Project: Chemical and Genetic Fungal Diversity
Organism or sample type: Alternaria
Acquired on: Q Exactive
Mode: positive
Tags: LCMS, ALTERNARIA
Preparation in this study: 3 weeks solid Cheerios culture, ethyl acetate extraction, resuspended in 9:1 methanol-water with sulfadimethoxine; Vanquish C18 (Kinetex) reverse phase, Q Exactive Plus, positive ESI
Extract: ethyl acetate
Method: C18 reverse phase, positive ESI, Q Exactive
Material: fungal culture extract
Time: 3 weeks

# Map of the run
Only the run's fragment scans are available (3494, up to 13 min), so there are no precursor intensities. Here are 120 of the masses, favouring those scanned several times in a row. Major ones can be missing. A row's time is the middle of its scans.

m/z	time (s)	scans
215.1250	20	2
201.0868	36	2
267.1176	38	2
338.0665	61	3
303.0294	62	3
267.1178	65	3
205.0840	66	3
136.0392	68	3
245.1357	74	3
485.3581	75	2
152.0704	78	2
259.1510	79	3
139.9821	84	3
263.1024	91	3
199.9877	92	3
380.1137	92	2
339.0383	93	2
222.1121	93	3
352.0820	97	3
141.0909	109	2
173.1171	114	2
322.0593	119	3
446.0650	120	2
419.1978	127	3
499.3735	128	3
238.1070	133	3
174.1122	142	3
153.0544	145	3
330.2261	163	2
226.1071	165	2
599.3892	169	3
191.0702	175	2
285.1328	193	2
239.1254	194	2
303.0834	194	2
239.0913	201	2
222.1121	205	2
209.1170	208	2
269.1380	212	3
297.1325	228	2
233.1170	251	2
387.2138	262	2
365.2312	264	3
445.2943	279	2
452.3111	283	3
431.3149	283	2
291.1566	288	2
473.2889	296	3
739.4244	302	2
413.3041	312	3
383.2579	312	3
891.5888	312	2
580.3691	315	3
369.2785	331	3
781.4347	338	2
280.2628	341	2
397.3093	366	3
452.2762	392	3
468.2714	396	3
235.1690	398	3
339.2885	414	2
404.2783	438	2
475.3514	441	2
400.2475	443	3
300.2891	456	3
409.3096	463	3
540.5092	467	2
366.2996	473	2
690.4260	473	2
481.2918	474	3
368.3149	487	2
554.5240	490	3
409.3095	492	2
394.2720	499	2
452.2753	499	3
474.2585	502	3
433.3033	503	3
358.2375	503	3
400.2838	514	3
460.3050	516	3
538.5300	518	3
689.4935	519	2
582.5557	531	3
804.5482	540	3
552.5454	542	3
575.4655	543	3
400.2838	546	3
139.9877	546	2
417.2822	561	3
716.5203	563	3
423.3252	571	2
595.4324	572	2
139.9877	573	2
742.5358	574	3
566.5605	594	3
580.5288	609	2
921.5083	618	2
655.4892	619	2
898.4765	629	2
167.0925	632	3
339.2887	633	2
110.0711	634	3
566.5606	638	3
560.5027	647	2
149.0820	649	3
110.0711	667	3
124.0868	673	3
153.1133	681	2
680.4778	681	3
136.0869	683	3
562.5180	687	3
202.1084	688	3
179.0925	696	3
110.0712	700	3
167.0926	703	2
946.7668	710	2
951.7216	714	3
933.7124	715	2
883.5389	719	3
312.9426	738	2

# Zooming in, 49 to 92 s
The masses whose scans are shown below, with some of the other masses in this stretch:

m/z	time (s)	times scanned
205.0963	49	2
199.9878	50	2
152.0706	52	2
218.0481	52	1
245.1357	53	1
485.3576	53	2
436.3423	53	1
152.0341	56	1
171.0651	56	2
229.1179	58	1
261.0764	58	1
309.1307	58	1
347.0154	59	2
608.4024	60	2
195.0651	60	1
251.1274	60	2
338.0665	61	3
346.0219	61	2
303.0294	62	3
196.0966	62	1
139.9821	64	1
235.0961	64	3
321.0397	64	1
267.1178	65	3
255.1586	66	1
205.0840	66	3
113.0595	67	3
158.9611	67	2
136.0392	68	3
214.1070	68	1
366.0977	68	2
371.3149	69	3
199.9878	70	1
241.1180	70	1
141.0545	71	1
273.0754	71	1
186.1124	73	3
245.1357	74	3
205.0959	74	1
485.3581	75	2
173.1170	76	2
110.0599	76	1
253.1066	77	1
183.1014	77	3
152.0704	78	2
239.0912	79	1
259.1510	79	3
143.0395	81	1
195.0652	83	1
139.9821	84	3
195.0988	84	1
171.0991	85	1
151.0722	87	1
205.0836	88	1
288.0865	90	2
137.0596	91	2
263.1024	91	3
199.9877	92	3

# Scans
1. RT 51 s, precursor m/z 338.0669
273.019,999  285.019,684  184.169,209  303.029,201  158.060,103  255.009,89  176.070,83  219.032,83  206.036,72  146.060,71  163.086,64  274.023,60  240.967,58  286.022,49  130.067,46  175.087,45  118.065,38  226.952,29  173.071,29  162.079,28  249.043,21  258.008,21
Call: Likely formula C12H14Cl2N2O4 ([M+NH4]+, ion C12H18Cl2N3O4+). Estimated probability 0.86. Class: Benzene and substituted derivatives.
Fragment ions:
m/z 303.029 C12H13Cl2N2O3+ (loss of H2O + NH3)
m/z 285.019 C12H11Cl2N2O2+ (loss of 2 H2O + NH3)
m/z 273.019 C11H11Cl2N2O2+
m/z 219.032 C11H8ClN2O+
m/z 206.036 C11H9ClNO+
m/z 176.070 C10H10NO2+
m/z 175.087 C10H11N2O+
m/z 163.086 C9H11N2O+
m/z 158.060 C10H8NO+
m/z 146.060 C9H8NO+
Structure candidates for C12H14Cl2N2O4 [M+NH4]+, most likely first:
18% NC(=O)c1ccc(C(O)C(CO)NC(=O)C(Cl)Cl)cc1
12% O=CNc1ccc(C(O)C(CO)NC(=O)C(Cl)Cl)cc1 (in silico)
70% something else

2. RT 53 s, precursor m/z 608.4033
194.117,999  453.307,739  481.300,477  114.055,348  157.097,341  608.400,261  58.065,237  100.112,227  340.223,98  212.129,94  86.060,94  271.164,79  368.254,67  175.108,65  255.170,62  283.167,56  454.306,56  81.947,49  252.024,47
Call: Likely formula C31H53N5O7 ([M+H]+, ion C31H54N5O7+). Estimated probability 0.98. Class: Peptidomimetics.
Fragment ions:
m/z 608.400 precursor
m/z 481.300 C24H41N4O6+
m/z 453.307 C23H41N4O5+
m/z 368.254 C19H34N3O4+
m/z 340.223 C17H30N3O4+
m/z 255.170 C13H23N2O3+
m/z 252.024 C9H6N3O6+
m/z 212.129 C11H18NO3+
m/z 194.117 C11H16NO2+
m/z 175.108 C7H15N2O3+
m/z 157.097 C7H13N2O2+
m/z 114.055 C5H8NO2+
m/z 100.112 C6H14N+
m/z 86.060 C4H8NO+
m/z 58.065 C3H8N+
Structure candidates for C31H53N5O7 [M+H]+, most likely first:
7% CCC(C)C1NC(=O)C2CCCN2C(=O)C(C(C)CC)OC(=O)CCNC(=O)C(C)N(C)C(=O)C(C(C)CC)N(C)C1=O
6% CCC(C)C1N=C(O)C2CCCN2C(=O)C(CC(C)C)OC(=O)CCN=C(O)C(C)N(C)C(=O)C(C(C)CC)N(C)C1=O
87% something else

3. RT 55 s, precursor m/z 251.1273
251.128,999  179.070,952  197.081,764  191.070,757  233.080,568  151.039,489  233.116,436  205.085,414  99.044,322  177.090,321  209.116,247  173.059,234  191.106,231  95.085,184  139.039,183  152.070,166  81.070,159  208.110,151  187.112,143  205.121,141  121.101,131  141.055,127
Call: Likely formula C14H18O4 ([M+H]+, ion C14H19O4+). Estimated probability 0.80.
Fragment ions:
m/z 251.128 precursor
m/z 209.116 C12H17O3+ (loss of C2H2O)
m/z 208.110 C12H16O3+•
m/z 205.085 C12H13O3+ (loss of C2H6O)
m/z 197.081 C10H13O4+ (loss of C4H6)
m/z 191.106 C12H15O2+ (loss of C2H4O2)
m/z 191.070 C11H11O3+ (loss of C3H8O)
m/z 187.112 C13H15O+ (loss of CH2O2 + H2O)
m/z 179.070 C10H11O3+ (loss of C4H8O)
m/z 177.090 C11H13O2+ (loss of C3H6O2)
m/z 173.059 C11H9O2+
m/z 151.039 C8H7O3+
m/z 141.055 C7H9O3+
m/z 139.039 C7H7O3+
m/z 99.044 C5H7O2+
m/z 95.085 C7H11+
m/z 81.070 C6H9+

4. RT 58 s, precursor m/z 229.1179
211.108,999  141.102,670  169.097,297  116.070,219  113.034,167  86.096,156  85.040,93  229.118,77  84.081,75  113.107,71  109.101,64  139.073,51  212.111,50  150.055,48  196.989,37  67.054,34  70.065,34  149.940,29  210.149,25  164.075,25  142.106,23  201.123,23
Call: Likely formula C10H16N2O4 ([M+H]+, ion C10H17N2O4+). Estimated probability 0.99.
Fragment ions:
m/z 229.118 precursor
m/z 211.108 C10H15N2O3+ (loss of H2O)
m/z 169.097 C8H13N2O2+ (loss of C2H4O2)
m/z 150.055 C8H8NO2+
m/z 141.102 C7H13N2O+ (loss of C3H4O3)
m/z 116.070 C5H10NO2+
m/z 113.107 C6H13N2+
m/z 113.034 C4H5N2O2+
m/z 109.101 C8H13+
m/z 86.096 C5H12N+
m/z 85.040 C3H5N2O+
m/z 84.081 C5H10N+
Structure candidates for C10H16N2O4 [M+H]+, most likely first:
23% CC(C)CC1NC(=O)C(CC(=O)O)NC1=O
77% something else

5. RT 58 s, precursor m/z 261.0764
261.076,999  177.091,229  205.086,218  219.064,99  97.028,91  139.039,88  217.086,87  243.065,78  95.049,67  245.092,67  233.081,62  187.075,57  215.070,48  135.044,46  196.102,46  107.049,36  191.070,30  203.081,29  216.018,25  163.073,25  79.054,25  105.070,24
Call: The ion is C14H13O5+. Estimated probability 0.97.
Fragment ions:
m/z 261.076 precursor
m/z 243.065 C14H11O4+ (loss of H2O)
m/z 233.081 C13H13O4+ (loss of CO)
m/z 219.064 C12H11O4+ (loss of C2H2O)
m/z 217.086 C13H13O3+ (loss of CO2)
m/z 215.070 C13H11O3+ (loss of CH2O2)
m/z 205.086 C12H13O3+ (loss of C2O2)
m/z 191.070 C11H11O3+ (loss of C3H2O2)
m/z 187.075 C12H11O2+ (loss of C2H2O3)
m/z 177.091 C11H13O2+ (loss of C3O3)
m/z 139.039 C7H7O3+
m/z 135.044 C8H7O2+
m/z 107.049 C7H7O+
m/z 105.070 C8H9+
m/z 97.028 C5H5O2+
m/z 95.049 C6H7O+
m/z 79.054 C6H7+

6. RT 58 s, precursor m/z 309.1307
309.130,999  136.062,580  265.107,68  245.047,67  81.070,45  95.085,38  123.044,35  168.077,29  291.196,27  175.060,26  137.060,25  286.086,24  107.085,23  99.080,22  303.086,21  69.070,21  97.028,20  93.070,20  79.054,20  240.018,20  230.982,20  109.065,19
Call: Tentative composition C14H22NaO6+. The call may need more than this one scan.

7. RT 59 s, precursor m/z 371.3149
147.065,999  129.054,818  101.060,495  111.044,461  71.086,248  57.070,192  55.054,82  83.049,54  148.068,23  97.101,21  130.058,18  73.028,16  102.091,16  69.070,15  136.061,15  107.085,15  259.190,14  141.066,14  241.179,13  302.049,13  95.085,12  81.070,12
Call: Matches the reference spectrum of Di(2-ethylhexyl) adipate. Formula C22H42O4, ion [M+H]+, structure C(CCC(=O)OCC(CC)CCCC)CC(=O)OCC(CC)CCCC. Class: Lipids and lipid-like molecules / Fatty Acyls.
Fragment ions:
m/z 259.190 C14H27O4+ (piece *OC(=O)CCCCC(=O)OCC(CC)CCCC)
m/z 241.179 C14H25O3+ (piece *C(=O)CCCCC(=O)OCC(CC)CCCC)
m/z 147.065 C6H11O4+
m/z 129.054 C6H9O3+
m/z 111.044 C6H7O2+
m/z 101.060 C5H9O2+
m/z 71.086 C5H11+
m/z 69.070 C5H9+
m/z 57.070 C4H9+ (piece *CCCC)
m/z 55.054 C4H7+

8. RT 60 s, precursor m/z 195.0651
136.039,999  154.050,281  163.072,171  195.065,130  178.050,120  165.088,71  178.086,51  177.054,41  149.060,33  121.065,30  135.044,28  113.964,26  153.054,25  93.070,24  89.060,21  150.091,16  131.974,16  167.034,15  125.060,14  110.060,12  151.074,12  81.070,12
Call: Likely formula C10H10O4 ([M+H]+, ion C10H11O4+). Some main peaks are unassigned, so the spectrum may be mixed.

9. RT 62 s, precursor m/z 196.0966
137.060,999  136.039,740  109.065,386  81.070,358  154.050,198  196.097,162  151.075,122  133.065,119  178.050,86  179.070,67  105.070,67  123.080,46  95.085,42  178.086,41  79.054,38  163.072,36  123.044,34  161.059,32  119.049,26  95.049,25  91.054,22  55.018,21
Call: The ion is C10H14NO3+. Estimated probability 1.00.
Fragment ions:
m/z 196.097 precursor
m/z 179.070 C10H11O3+ (loss of NH3)
m/z 178.086 C10H12NO2+ (loss of H2O)
m/z 154.050 C7H8NO3+ (loss of C3H6)
m/z 151.075 C9H11O2+ (loss of CH3NO)
m/z 137.060 C8H9O2+ (loss of C2H5NO)
m/z 136.039 C7H6NO2+ (loss of C3H8O)
m/z 133.065 C9H9O+ (loss of CH5NO2)
m/z 123.080 C8H11O+ (loss of C2H3NO2)
m/z 109.065 C7H9O+ (loss of C3H5NO2)
m/z 105.070 C8H9+ (loss of C2H5NO3)
m/z 95.085 C7H11+
m/z 81.070 C6H9+

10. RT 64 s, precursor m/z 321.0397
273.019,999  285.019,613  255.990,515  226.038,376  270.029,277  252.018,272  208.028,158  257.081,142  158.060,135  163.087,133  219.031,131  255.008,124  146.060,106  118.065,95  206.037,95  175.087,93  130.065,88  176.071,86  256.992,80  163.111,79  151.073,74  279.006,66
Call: [M+H]+ of C12H14Cl2N2O4; a weak lead is NC(=O)c1ccc(C(O)C(CO)NC(=O)C(Cl)Cl)cc1 or something close to it. Estimated probability 0.51.
Fragment ions:
m/z 285.019 C12H11Cl2N2O2+ (loss of 2 H2O)
m/z 273.019 C11H11Cl2N2O2+ (loss of CH4O2)
m/z 255.008 C11H9Cl2N2O+
m/z 252.018 C9H12Cl2NO3+ (loss of C3H3NO)
m/z 219.031 C11H8ClN2O+
m/z 208.028 C8H12Cl2NO+
m/z 206.037 C11H9ClNO+
m/z 176.071 C10H10NO2+
m/z 175.087 C10H11N2O+
m/z 163.111 C11H15O+
m/z 163.087 C9H11N2O+
m/z 158.060 C10H8NO+
m/z 146.060 C9H8NO+
m/z 130.065 C9H8N+
m/z 118.065 C8H8N+
Structure candidates for C12H14Cl2N2O4 [M+H]+, most likely first:
41% NC(=O)c1ccc(C(O)C(CO)NC(=O)C(Cl)Cl)cc1
59% something else

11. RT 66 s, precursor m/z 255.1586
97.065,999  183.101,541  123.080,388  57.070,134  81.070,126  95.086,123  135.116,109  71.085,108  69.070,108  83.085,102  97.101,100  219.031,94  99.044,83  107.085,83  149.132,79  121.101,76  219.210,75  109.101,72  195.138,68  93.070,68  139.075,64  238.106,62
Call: Tentative composition C14H23O4+. Estimated probability 0.84.
Fragment ions:
m/z 195.138 C12H19O2+ (loss of C2H4O2)
m/z 183.101 C10H15O3+ (loss of C4H8O)
m/z 149.132 C11H17+
m/z 139.075 C8H11O2+
m/z 135.116 C10H15+
m/z 123.080 C8H11O+
m/z 109.101 C8H13+
m/z 107.085 C8H11+
m/z 99.044 C5H7O2+
m/z 97.101 C7H13+
m/z 97.065 C6H9O+
m/z 95.086 C7H11+
m/z 93.070 C7H9+
m/z 83.085 C6H11+
m/z 81.070 C6H9+
m/z 71.085 C5H11+
m/z 69.070 C5H9+
m/z 57.070 C4H9+

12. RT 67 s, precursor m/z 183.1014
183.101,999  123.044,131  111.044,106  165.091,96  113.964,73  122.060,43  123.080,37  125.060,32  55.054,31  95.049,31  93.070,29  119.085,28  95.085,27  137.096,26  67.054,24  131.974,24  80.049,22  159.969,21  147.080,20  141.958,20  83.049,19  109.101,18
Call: The ion is C10H15O3+. May be an in-source fragment. Estimated probability 1.00.
Fragment ions:
m/z 183.101 precursor
m/z 165.091 C10H13O2+ (loss of H2O)
m/z 147.080 C10H11O+ (loss of 2 H2O)
m/z 137.096 C9H13O+ (loss of CH2O2)
m/z 125.060 C7H9O2+ (loss of C3H6O)
m/z 123.080 C8H11O+ (loss of C2H4O2)
m/z 123.044 C7H7O2+ (loss of C3H8O)
m/z 119.085 C9H11+ (loss of CH2O2 + H2O)
m/z 111.044 C6H7O2+ (loss of C4H8O)
m/z 109.101 C8H13+ (loss of C2H2O3)
m/z 95.085 C7H11+ (loss of C3H4O3)
m/z 95.049 C6H7O+ (loss of C4H8O2)
m/z 93.070 C7H9+ (loss of C3H6O3)
m/z 83.049 C5H7O+
m/z 67.054 C5H7+
m/z 55.054 C4H7+

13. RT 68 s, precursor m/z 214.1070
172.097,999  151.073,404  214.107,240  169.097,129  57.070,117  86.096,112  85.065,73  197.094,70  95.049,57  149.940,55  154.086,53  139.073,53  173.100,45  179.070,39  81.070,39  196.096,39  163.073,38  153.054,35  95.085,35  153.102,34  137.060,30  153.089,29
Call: The ion is C10H16NO4+. Estimated probability 1.00.
Fragment ions:
m/z 214.107 precursor
m/z 172.097 C8H14NO3+ (loss of C2H2O)
m/z 154.086 C8H12NO2+ (loss of C2H4O2)
m/z 95.049 C6H7O+
m/z 86.096 C5H12N+
m/z 85.065 C5H9O+
m/z 57.070 C4H9+

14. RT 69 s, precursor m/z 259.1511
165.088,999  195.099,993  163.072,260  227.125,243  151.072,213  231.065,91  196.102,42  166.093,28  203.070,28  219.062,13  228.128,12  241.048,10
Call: Likely formula C9H18N6O3 ([M+H]+, ion C9H19N6O3+). Estimated probability 0.97. Class: Triazines.
Fragment ions:
m/z 227.125 C8H15N6O2+ (loss of CH4O)
m/z 195.099 C7H11N6O+
m/z 165.088 C6H9N6+
m/z 163.072 C6H7N6+
Structure candidates for C9H18N6O3 [M+H]+, most likely first:
45% COCNc1nc(NCOC)nc(NCOC)n1
24% COCNc1nc(N)nc(N(COC)COC)n1
31% something else

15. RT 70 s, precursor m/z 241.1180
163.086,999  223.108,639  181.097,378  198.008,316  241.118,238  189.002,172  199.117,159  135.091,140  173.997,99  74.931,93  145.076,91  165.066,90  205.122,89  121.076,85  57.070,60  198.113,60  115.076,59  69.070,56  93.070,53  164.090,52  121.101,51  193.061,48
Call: Likely formula C11H16N2O4 ([M+H]+, ion C11H17N2O4+). Estimated probability 0.96.
Fragment ions:
m/z 241.118 precursor
m/z 223.108 C11H15N2O3+ (loss of H2O)
m/z 198.113 C10H16NO3+ (loss of HNCO)
m/z 193.061 C9H9N2O3+
m/z 181.097 C9H13N2O2+ (loss of C2H4O2)
m/z 165.066 C8H9N2O2+ (loss of C3H8O2)
m/z 163.086 C9H11N2O+ (loss of C2H6O3)
m/z 145.076 C9H9N2+
m/z 135.091 C8H11N2+
m/z 121.076 C7H9N2+
m/z 115.076 C6H11O2+
m/z 93.070 C7H9+
m/z 69.070 C5H9+
m/z 57.070 C4H9+

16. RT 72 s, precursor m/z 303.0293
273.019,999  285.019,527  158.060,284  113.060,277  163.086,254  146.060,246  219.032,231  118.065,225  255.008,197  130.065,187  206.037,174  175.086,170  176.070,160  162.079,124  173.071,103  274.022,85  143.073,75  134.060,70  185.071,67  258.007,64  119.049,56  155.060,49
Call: Appears at about the same time as scan 10, and the two masses fit one molecule, C12H14Cl2N2O4, as [M+H]+ there and [M+H-H2O]+ here. So this ion is probably C12H13Cl2N2O3+.
Fragment ions:
m/z 285.019 C12H11Cl2N2O2+ (loss of H2O)
m/z 273.019 C11H11Cl2N2O2+ (loss of CH2O)
m/z 255.008 C11H9Cl2N2O+ (loss of CH4O2)
m/z 219.032 C11H8ClN2O+
m/z 206.037 C11H9ClNO+ (loss of CH4ClNO2)
m/z 185.071 C11H9N2O+
m/z 176.070 C10H10NO2+
m/z 175.086 C10H11N2O+
m/z 173.071 C10H9N2O+
m/z 163.086 C9H11N2O+
m/z 162.079 C9H10N2O+•
m/z 158.060 C10H8NO+
m/z 155.060 C10H7N2+
m/z 146.060 C9H8NO+
m/z 134.060 C8H8NO+
m/z 130.065 C9H8N+
m/z 119.049 C8H7O+
m/z 118.065 C8H8N+
m/z 113.060 C6H9O2+

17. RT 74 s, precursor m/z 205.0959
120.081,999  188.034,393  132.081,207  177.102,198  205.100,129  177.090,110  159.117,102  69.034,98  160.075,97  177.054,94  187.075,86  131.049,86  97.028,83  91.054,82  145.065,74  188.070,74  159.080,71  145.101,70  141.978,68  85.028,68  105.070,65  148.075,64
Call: The ion is C11H13N2O2+. Estimated probability 1.00.
Fragment ions:
m/z 188.070 C11H10NO2+ (loss of NH3)
m/z 177.102 C10H13N2O+ (loss of CO)
m/z 160.075 C10H10NO+ (loss of CH3NO)
m/z 148.075 C9H10NO+ (loss of C2H3NO)
m/z 145.065 C10H9O+ (loss of CH4N2O)
m/z 132.081 C9H10N+ (loss of C2H3NO2)
m/z 131.049 C9H7O+ (loss of C2H6N2O)
m/z 120.081 C8H10N+ (loss of C3H3NO2)
m/z 105.070 C8H9+
m/z 97.028 C5H5O2+
m/z 91.054 C7H7+
m/z 85.028 C4H5O2+
m/z 69.034 C4H5O+
Structure candidates for C11H12N2O2 [M+H]+, most likely first:
15% O=C1CNC(=O)C(Cc2ccccc2)N1
85% something else

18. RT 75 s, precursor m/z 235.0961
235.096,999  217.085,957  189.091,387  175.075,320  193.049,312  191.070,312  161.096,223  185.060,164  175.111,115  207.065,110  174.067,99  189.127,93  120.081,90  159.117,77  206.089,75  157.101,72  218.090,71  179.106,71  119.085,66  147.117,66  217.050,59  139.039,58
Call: The ion is C13H15O4+. Estimated probability 1.00.
Fragment ions:
m/z 235.096 precursor
m/z 217.085 C13H13O3+ (loss of H2O)
m/z 207.065 C11H11O4+ (loss of C2H4)
m/z 193.049 C10H9O4+ (loss of C3H6)
m/z 191.070 C11H11O3+ (loss of C2H4O)
m/z 189.091 C12H13O2+ (loss of CH2O2)
m/z 185.060 C12H9O2+
m/z 179.106 C11H15O2+ (loss of C2O2)
m/z 175.075 C11H11O2+ (loss of C2H4O2)
m/z 174.067 C11H10O2+•
m/z 161.096 C11H13O+ (loss of C2H2O3)
m/z 157.101 C12H13+ (loss of CH2O4)
m/z 147.117 C11H15+ (loss of C2O4)
m/z 139.039 C7H7O3+ (loss of C6H8O)
m/z 119.085 C9H11+

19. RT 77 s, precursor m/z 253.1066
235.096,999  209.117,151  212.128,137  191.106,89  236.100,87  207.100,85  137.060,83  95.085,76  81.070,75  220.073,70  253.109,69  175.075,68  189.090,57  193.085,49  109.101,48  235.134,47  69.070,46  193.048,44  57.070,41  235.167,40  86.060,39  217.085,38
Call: Likely formula C13H16O5 ([M+H]+, ion C13H17O5+). Estimated probability 0.97.
Fragment ions:
m/z 253.109 precursor
m/z 235.096 C13H15O4+ (loss of H2O)
m/z 209.117 C12H17O3+ (loss of CO2)
m/z 193.085 C11H13O3+ (loss of C2H4O2)
m/z 193.048 C10H9O4+ (loss of C3H8O)
m/z 191.106 C12H15O2+ (loss of CH2O3)
m/z 175.075 C11H11O2+ (loss of C2H6O3)
m/z 137.060 C8H9O2+
m/z 109.101 C8H13+
m/z 95.085 C7H11+
m/z 81.070 C6H9+
m/z 69.070 C5H9+
m/z 57.070 C4H9+

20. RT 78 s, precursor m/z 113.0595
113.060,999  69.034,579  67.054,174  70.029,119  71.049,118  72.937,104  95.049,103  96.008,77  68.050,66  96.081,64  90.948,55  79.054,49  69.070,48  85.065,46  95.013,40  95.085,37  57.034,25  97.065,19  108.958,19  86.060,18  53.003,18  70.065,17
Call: The ion is C6H9O2+. Estimated probability 1.00.
Fragment ions:
m/z 113.060 precursor
m/z 95.049 C6H7O+ (loss of H2O)
m/z 85.065 C5H9O+ (loss of CO)
m/z 71.049 C4H7O+ (loss of C2H2O)
m/z 69.070 C5H9+ (loss of CO2)
m/z 69.034 C4H5O+ (loss of C2H4O)
m/z 67.054 C5H7+ (loss of CH2O2)
m/z 57.034 C3H5O+ (loss of C3H4O)
Structure candidates for C6H10O3 [M+H-H2O]+, most likely first:
14% (Hydroxyethyl)methacrylate, C=C(C)C(=O)OCCO
86% something else

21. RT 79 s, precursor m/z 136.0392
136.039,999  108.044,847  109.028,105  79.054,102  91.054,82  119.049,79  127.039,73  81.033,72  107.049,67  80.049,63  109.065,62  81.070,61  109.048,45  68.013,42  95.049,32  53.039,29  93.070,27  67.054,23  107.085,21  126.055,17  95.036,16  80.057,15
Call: The ion is C7H6NO2+. Estimated probability 0.98.
Fragment ions:
m/z 136.039 precursor
m/z 109.028 C6H5O2+ (loss of HCN)
m/z 108.044 C6H6NO+ (loss of CO)
m/z 81.033 C5H5O+ (loss of C2HNO)
m/z 80.049 C5H6N+ (loss of C2O2)
m/z 68.013 C3H2NO+ (loss of C4H4O)

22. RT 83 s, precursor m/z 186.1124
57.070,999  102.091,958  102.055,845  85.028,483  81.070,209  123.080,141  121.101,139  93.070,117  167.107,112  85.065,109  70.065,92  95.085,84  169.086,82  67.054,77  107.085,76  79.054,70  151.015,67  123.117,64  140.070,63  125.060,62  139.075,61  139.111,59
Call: The ion is C9H16NO3+. Estimated probability 0.99.
Fragment ions:
m/z 169.086 C9H13O3+ (loss of NH3)
m/z 140.070 C7H10NO2+ (loss of C2H6O)
m/z 139.075 C8H11O2+ (loss of CH5NO)
m/z 125.060 C7H9O2+ (loss of C2H7NO)
m/z 123.080 C8H11O+ (loss of CH5NO2)
m/z 107.085 C8H11+ (loss of CH5NO3)
m/z 102.091 C5H12NO+ (loss of C4H4O2)
m/z 102.055 C4H8NO2+ (loss of C5H8O)
m/z 95.085 C7H11+ (loss of C2H5NO3)
m/z 93.070 C7H9+ (loss of C2H7NO3)
m/z 85.065 C5H9O+
m/z 85.028 C4H5O2+
m/z 81.070 C6H9+
m/z 79.054 C6H7+
m/z 70.065 C4H8N+
m/z 67.054 C5H7+
m/z 57.070 C4H9+

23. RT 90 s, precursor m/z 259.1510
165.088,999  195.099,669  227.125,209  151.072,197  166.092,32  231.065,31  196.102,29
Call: Likely formula C9H18N6O3 ([M+H]+, ion C9H19N6O3+). Estimated probability 0.97.
Fragment ions:
m/z 227.125 C8H15N6O2+ (loss of CH4O)
m/z 195.099 C7H11N6O+
m/z 165.088 C6H9N6+
Structure candidates for C9H18N6O3 [M+H]+, most likely first:
45% COCNc1nc(NCOC)nc(NCOC)n1
24% COCNc1nc(N)nc(N(COC)COC)n1
31% something else

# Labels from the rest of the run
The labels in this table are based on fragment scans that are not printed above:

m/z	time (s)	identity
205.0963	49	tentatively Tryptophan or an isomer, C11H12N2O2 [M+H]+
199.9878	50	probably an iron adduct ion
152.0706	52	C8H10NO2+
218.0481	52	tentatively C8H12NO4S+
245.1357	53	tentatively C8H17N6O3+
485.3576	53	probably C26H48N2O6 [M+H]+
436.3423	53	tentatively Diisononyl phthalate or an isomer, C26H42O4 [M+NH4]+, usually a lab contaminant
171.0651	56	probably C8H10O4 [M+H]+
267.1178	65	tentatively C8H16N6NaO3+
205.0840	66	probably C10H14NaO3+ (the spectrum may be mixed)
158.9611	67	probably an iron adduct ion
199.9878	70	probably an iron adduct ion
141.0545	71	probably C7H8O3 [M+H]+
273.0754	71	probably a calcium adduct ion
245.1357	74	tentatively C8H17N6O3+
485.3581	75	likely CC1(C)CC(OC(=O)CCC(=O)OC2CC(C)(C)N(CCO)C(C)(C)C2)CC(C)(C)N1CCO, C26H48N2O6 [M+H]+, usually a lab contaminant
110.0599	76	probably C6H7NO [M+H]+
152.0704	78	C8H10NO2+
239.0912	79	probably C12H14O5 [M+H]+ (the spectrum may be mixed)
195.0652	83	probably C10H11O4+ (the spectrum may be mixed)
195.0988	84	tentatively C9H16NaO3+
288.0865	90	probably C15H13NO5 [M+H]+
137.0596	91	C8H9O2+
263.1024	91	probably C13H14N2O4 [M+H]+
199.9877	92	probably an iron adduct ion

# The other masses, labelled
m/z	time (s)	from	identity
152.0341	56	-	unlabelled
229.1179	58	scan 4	probably C10H16N2O4 [M+H]+
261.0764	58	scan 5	C14H13O5+
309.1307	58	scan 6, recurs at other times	tentatively C14H22NaO6+ (perhaps background, or a peak's tail)
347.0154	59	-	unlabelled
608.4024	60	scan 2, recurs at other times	probably C31H53N5O7 [M+H]+ (perhaps background, or a peak's tail)
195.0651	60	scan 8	probably C10H10O4 [M+H]+ (the spectrum may be mixed)
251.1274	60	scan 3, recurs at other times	probably C14H18O4 [M+H]+ (perhaps background, or a peak's tail)
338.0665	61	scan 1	probably C12H14Cl2N2O4 [M+NH4]+
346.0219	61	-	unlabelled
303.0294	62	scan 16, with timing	probably [M+H-H2O]+ of the molecule that gives 321.0397 (tentatively NC(=O)c1ccc(C(O)C(CO)NC(=O)C(Cl)Cl)cc1 or an isomer)
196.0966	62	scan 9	C10H14NO3+
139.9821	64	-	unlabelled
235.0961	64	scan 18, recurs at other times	C13H15O4+ (perhaps background, or a peak's tail)
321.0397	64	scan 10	tentatively NC(=O)c1ccc(C(O)C(CO)NC(=O)C(Cl)Cl)cc1 or an isomer, C12H14Cl2N2O4 [M+H]+
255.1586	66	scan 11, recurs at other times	tentatively C14H23O4+ (perhaps background, or a peak's tail)
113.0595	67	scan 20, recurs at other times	C6H9O2+ (perhaps background, or a peak's tail)
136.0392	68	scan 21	C7H6NO2+
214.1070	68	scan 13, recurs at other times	C10H16NO4+ (perhaps background, or a peak's tail)
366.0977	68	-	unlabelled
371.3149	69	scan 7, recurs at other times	putatively Di(2-ethylhexyl) adipate, C22H42O4 [M+H]+, usually a lab contaminant (perhaps background, or a peak's tail)
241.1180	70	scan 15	probably C11H16N2O4 [M+H]+
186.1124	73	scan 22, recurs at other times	C9H16NO3+ (perhaps background, or a peak's tail)
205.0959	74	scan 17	C11H13N2O2+
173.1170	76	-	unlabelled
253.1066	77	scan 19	probably C13H16O5 [M+H]+
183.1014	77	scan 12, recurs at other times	C10H15O3+ (perhaps background, or a peak's tail)
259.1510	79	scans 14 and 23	probably C9H18N6O3 [M+H]+
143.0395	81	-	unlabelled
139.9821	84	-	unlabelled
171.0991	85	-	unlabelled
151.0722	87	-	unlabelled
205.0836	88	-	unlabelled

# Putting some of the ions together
- At 64 s, 2 masses probably come from one molecule, tentatively NC(=O)c1ccc(C(O)C(CO)NC(=O)C(Cl)Cl)cc1 or an isomer (C12H14Cl2N2O4): 321.0397 [M+H]+ and 303.0294 [M+H-H2O]+.